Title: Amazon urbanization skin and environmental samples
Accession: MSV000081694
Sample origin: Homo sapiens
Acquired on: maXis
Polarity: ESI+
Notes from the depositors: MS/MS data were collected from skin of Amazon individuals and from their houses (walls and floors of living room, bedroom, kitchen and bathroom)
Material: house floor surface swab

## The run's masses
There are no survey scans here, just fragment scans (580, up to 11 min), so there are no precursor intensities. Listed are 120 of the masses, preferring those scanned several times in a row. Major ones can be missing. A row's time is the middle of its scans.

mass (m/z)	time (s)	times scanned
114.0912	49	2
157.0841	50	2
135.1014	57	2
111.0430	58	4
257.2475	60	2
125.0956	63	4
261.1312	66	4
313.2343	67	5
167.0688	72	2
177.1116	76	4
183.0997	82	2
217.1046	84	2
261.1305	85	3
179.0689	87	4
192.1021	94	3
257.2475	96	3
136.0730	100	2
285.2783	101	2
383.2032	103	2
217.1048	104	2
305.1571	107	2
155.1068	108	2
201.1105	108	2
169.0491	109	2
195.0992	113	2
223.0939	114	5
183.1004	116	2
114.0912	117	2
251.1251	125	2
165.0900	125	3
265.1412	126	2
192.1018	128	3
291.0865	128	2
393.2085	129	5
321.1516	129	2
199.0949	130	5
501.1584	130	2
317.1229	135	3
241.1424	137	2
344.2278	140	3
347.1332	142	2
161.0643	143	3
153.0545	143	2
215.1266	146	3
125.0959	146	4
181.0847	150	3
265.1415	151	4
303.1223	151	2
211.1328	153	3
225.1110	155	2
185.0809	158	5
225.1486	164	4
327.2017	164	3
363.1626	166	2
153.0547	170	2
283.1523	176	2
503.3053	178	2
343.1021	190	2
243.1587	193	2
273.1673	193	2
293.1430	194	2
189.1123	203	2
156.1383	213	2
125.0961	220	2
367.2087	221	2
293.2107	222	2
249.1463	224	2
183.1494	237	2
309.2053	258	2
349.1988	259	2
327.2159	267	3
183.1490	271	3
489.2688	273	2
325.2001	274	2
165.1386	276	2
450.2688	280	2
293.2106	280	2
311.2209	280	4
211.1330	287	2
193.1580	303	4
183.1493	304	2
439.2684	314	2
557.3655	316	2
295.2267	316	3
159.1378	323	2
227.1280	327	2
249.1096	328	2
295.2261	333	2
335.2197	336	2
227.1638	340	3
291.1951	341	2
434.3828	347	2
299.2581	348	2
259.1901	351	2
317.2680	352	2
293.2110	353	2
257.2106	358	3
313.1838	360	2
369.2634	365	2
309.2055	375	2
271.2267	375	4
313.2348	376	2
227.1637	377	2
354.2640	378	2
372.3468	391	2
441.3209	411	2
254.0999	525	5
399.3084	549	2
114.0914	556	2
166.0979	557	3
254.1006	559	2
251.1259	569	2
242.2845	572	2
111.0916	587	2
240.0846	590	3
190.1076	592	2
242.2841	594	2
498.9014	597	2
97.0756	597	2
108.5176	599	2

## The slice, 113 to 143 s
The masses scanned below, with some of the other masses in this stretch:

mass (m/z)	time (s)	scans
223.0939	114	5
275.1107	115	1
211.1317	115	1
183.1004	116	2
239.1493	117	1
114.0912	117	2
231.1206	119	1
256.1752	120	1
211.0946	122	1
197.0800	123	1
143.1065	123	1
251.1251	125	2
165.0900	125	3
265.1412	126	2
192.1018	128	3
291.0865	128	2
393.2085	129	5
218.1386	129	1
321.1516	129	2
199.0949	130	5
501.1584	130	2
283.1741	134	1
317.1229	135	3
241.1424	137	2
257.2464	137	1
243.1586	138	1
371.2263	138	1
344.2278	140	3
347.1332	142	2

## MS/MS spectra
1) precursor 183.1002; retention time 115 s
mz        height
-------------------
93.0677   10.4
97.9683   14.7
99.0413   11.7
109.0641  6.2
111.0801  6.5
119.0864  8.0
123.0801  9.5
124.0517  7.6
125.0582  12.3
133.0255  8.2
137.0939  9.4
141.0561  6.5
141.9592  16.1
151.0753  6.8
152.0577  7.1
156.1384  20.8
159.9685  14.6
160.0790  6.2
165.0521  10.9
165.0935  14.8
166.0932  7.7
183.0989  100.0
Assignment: Precursor loses CH5N to 152.0577. Tentative composition C6H11N6O+.

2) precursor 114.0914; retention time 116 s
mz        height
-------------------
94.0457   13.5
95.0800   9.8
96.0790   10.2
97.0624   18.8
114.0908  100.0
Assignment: Composition C6H12NO+; not identified further.

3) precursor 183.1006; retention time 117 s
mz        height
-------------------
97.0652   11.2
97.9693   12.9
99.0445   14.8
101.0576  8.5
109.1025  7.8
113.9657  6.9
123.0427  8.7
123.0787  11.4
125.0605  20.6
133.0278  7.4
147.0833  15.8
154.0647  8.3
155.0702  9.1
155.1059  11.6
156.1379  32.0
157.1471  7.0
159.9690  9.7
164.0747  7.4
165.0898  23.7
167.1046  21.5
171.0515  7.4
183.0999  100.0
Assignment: Precursor loses H2O to 165.0898, CO to 155.1059, C2H4 to 155.0702, C2H4O2 to 123.0787. Fragments with one fitting formula: 125.0605 C7H9O2+, 99.0445 C5H7O2+, 97.0652 C6H9O+.

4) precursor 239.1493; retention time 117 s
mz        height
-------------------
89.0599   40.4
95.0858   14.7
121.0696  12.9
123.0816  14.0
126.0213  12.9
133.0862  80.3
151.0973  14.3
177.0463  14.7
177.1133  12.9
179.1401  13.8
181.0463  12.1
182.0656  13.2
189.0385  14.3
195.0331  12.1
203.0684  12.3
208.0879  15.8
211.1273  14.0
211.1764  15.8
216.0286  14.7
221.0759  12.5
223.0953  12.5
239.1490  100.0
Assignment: Assigned ions: 151.0973 C6H15O4+, 133.0862 C6H13O3+, 95.0858 C7H11+, 89.0599 C4H9O2+. Tentative composition C10H23O6+.

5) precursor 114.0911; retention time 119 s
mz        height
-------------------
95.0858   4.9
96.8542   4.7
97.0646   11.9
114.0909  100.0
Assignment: Composition C6H12NO+; not identified further. Confidence 0.98.

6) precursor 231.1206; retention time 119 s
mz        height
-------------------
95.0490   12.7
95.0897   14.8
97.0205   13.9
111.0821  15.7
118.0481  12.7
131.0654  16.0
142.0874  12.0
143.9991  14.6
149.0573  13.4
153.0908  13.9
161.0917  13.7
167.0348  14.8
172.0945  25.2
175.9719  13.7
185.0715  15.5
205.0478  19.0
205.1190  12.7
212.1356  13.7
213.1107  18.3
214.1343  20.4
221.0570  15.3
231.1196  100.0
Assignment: Precursor loses H2O to 213.1107. Fragments with one fitting formula: 161.0917 C6H13N2O3+.

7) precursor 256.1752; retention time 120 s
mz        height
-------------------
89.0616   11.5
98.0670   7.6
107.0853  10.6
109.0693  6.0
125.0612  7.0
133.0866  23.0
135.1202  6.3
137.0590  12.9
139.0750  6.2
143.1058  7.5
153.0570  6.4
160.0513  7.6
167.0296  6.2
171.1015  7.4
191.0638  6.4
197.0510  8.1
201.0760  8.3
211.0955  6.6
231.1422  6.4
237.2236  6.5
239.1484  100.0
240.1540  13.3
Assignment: Precursor loses NH3 to 239.1484.

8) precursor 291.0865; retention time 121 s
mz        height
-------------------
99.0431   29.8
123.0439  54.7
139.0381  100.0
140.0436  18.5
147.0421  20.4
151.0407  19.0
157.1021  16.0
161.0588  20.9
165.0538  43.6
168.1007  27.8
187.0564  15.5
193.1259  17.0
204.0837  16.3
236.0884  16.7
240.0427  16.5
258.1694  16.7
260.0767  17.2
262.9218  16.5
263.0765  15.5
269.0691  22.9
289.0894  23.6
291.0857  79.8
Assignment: Ion C15H15O6+, likely [M+H]+ of C15H14O6; structure open.

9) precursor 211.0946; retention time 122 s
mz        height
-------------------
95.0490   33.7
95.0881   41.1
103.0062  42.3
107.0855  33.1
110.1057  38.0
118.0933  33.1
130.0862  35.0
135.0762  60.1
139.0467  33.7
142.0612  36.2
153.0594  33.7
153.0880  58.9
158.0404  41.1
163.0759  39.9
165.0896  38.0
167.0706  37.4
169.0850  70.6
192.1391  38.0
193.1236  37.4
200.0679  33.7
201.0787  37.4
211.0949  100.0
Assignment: Precursor loses C2H2O to 169.0850, CH2O2 to 165.0896. Tentative composition C9H16NaO4+. Another ion of the same compound would help confirm this.

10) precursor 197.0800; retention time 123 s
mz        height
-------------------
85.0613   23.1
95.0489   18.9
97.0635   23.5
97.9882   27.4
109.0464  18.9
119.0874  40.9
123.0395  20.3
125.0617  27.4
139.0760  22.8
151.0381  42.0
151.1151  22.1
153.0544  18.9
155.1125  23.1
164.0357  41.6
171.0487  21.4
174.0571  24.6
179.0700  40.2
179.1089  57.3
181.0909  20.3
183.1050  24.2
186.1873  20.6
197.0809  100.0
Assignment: Precursor loses H2O to 179.0700, C2H6O to 151.0381. Tentative composition C10H13O4+. The call may need more than this one scan. Much of the strong signal is not assigned to this ion.

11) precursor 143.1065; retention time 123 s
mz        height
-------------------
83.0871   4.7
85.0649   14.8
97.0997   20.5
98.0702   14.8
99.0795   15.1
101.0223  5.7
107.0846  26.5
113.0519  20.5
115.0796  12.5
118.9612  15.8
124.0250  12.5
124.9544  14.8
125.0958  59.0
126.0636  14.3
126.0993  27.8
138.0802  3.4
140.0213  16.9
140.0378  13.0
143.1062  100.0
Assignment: Precursor loses H2O to 125.0958, 2 H2O to 107.0846. Fragments: 125.0958 C8H13O+, 107.0846 C8H11+. Composition C8H15O2+; not identified further.

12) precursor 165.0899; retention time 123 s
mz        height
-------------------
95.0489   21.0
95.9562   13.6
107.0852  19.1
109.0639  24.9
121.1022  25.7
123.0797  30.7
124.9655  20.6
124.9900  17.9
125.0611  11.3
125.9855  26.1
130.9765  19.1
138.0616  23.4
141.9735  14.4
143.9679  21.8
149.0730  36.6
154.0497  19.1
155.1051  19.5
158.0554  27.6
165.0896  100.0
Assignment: Precursor loses C2H2O to 123.0797. Tentative composition C10H13O2+. A better scan would help confirm this.

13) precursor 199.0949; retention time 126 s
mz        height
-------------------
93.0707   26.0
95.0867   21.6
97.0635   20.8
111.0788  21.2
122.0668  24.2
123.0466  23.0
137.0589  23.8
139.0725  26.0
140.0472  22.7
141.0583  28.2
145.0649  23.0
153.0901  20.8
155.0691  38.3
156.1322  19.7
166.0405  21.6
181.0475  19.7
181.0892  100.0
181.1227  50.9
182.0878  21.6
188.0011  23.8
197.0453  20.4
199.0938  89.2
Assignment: Precursor loses CH2O2 to 153.0901, C2H4O2 to 139.0725.

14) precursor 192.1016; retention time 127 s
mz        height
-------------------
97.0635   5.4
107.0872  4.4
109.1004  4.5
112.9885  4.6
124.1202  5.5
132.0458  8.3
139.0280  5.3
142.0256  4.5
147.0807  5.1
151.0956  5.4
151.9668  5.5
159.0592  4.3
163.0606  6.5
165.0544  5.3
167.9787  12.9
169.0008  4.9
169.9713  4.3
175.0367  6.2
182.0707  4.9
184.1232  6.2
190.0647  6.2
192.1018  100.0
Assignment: Precursor loses CH3NO to 147.0807. Assigned product ions: 147.0807 C10H11O+, 109.1004 C8H13+. Tentative composition C11H14NO2+.

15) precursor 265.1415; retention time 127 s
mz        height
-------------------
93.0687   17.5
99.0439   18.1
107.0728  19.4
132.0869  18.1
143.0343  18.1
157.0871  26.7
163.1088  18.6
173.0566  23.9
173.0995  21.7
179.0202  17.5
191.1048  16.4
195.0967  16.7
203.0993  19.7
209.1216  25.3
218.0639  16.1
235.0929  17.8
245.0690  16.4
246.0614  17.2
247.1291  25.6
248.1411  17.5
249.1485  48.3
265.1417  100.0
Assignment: Tentative composition C15H21O4+. The call may need more than this one scan. Much of the strong signal is not assigned to this ion.

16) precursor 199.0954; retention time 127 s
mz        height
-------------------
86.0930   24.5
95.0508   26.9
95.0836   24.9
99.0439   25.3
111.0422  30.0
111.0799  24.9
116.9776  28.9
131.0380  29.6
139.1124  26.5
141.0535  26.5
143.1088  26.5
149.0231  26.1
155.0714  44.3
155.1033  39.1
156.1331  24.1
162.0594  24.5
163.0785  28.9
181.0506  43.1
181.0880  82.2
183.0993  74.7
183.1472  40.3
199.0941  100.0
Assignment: Fragments with one fitting formula: 139.1124 C9H15O+.

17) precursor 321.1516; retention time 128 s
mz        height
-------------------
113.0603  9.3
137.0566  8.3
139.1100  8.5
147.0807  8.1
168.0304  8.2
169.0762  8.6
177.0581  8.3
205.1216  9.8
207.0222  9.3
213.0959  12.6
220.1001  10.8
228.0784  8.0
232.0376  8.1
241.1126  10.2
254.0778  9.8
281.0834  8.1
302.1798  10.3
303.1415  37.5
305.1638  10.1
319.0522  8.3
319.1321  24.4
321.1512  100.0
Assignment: Precursor loses H2O to 303.1415. Fragments with one fitting formula: 113.0603 C6H9O2+.

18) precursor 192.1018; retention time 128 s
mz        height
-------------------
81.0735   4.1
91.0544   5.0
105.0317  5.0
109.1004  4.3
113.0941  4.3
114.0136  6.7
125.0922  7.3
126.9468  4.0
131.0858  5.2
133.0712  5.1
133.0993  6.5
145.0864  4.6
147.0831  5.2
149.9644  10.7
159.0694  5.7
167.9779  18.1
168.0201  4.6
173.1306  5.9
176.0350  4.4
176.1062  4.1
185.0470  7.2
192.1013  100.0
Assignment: Assigned ions: 131.0858 C10H11+, 109.1004 C8H13+, 91.0544 C7H7+. Tentative composition C11H14NO2+.

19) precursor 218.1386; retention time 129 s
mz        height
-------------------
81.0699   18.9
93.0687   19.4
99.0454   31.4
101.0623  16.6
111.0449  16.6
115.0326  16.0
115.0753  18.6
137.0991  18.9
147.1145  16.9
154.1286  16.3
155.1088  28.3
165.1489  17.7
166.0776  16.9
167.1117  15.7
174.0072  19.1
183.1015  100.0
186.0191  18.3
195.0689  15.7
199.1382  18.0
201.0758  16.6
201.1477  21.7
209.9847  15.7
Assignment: Precursor loses H2O + NH3 to 183.1015. Assigned ions: 183.1015 C10H15O3+, 115.0753 C6H11O2+, 111.0449 C6H7O2+, 93.0687 C7H9+, 81.0699 C6H9+. Composition C10H20NO4+; not identified further. Much of the strong signal is not assigned to this ion.

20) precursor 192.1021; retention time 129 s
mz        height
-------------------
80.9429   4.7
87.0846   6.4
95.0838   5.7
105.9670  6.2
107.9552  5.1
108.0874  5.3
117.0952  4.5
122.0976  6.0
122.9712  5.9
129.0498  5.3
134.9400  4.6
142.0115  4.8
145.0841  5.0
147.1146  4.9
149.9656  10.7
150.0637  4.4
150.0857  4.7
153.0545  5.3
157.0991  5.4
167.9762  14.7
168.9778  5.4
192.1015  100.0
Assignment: Tentative composition C11H14NO2+.

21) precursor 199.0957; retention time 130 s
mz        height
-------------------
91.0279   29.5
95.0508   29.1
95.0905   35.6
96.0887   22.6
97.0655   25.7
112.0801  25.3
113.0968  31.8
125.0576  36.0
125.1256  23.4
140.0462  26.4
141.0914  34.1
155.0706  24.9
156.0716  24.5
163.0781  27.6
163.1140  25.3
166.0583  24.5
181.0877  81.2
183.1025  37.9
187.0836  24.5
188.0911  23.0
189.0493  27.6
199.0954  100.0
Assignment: Peaks explained: 141.0914 C8H13O2+, 113.0968 C7H13O+, 97.0655 C6H9O+. Tentative composition C10H15O4+. Much of the strong signal is not assigned to this ion.

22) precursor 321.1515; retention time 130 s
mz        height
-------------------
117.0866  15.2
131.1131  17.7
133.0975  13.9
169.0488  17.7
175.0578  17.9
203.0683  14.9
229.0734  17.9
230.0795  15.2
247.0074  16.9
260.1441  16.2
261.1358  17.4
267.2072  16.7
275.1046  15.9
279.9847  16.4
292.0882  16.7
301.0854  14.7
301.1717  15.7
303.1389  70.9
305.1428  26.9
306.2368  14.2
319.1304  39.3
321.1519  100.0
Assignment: Unknown.

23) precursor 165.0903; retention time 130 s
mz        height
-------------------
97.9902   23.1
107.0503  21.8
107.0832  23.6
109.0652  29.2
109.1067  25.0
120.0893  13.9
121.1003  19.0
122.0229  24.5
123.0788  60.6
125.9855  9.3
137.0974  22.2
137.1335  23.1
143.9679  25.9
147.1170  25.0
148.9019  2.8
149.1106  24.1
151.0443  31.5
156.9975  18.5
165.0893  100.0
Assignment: Precursor loses C2H2O to 123.0788, CO2 to 121.1003. Fragments with one fitting formula: 107.0503 C7H7O+.

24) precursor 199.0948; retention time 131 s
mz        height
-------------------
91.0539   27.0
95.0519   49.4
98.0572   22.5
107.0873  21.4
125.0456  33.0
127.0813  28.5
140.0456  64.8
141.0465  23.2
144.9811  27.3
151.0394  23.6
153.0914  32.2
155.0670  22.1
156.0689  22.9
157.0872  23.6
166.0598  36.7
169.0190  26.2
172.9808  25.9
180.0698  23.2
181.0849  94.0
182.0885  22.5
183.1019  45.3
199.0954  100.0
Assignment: Precursor loses H2O to 181.0849. Fragments with one fitting formula: 91.0539 C7H7+. Possible markers: 91.0539 (benzyl or tropylium).

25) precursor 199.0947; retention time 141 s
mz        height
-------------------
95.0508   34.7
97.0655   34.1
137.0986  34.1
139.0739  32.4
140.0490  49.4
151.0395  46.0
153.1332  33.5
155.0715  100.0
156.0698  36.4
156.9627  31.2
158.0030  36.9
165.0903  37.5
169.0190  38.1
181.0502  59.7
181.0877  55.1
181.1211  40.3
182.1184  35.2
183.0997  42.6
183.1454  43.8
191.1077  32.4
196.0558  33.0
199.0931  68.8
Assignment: Precursor loses C2H4O2 to 139.0739.

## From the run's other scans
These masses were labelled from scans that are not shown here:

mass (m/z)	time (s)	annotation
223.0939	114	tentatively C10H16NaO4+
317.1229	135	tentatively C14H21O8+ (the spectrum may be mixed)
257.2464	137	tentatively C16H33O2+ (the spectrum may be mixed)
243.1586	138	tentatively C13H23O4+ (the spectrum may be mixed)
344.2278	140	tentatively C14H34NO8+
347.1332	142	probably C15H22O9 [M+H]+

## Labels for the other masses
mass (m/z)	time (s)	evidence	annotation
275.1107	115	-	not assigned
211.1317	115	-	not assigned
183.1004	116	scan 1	tentatively C6H11N6O+
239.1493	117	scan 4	tentatively C10H23O6+
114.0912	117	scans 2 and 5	probably C6H12NO+
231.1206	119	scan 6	not assigned
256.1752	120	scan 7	not assigned
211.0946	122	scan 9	tentatively C9H16NaO4+
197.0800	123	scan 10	tentatively C10H13O4+ (the spectrum may be mixed)
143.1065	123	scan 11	probably C8H15O2+
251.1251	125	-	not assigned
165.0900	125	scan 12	tentatively C10H13O2+
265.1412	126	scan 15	tentatively C15H21O4+ (the spectrum may be mixed)
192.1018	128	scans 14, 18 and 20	tentatively C11H14NO2+
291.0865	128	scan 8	probably C15H14O6 [M+H]+
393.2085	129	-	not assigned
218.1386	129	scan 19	probably C10H20NO4+ (the spectrum may be mixed)
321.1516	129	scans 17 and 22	not assigned
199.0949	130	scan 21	tentatively C10H15O4+ (the spectrum may be mixed)
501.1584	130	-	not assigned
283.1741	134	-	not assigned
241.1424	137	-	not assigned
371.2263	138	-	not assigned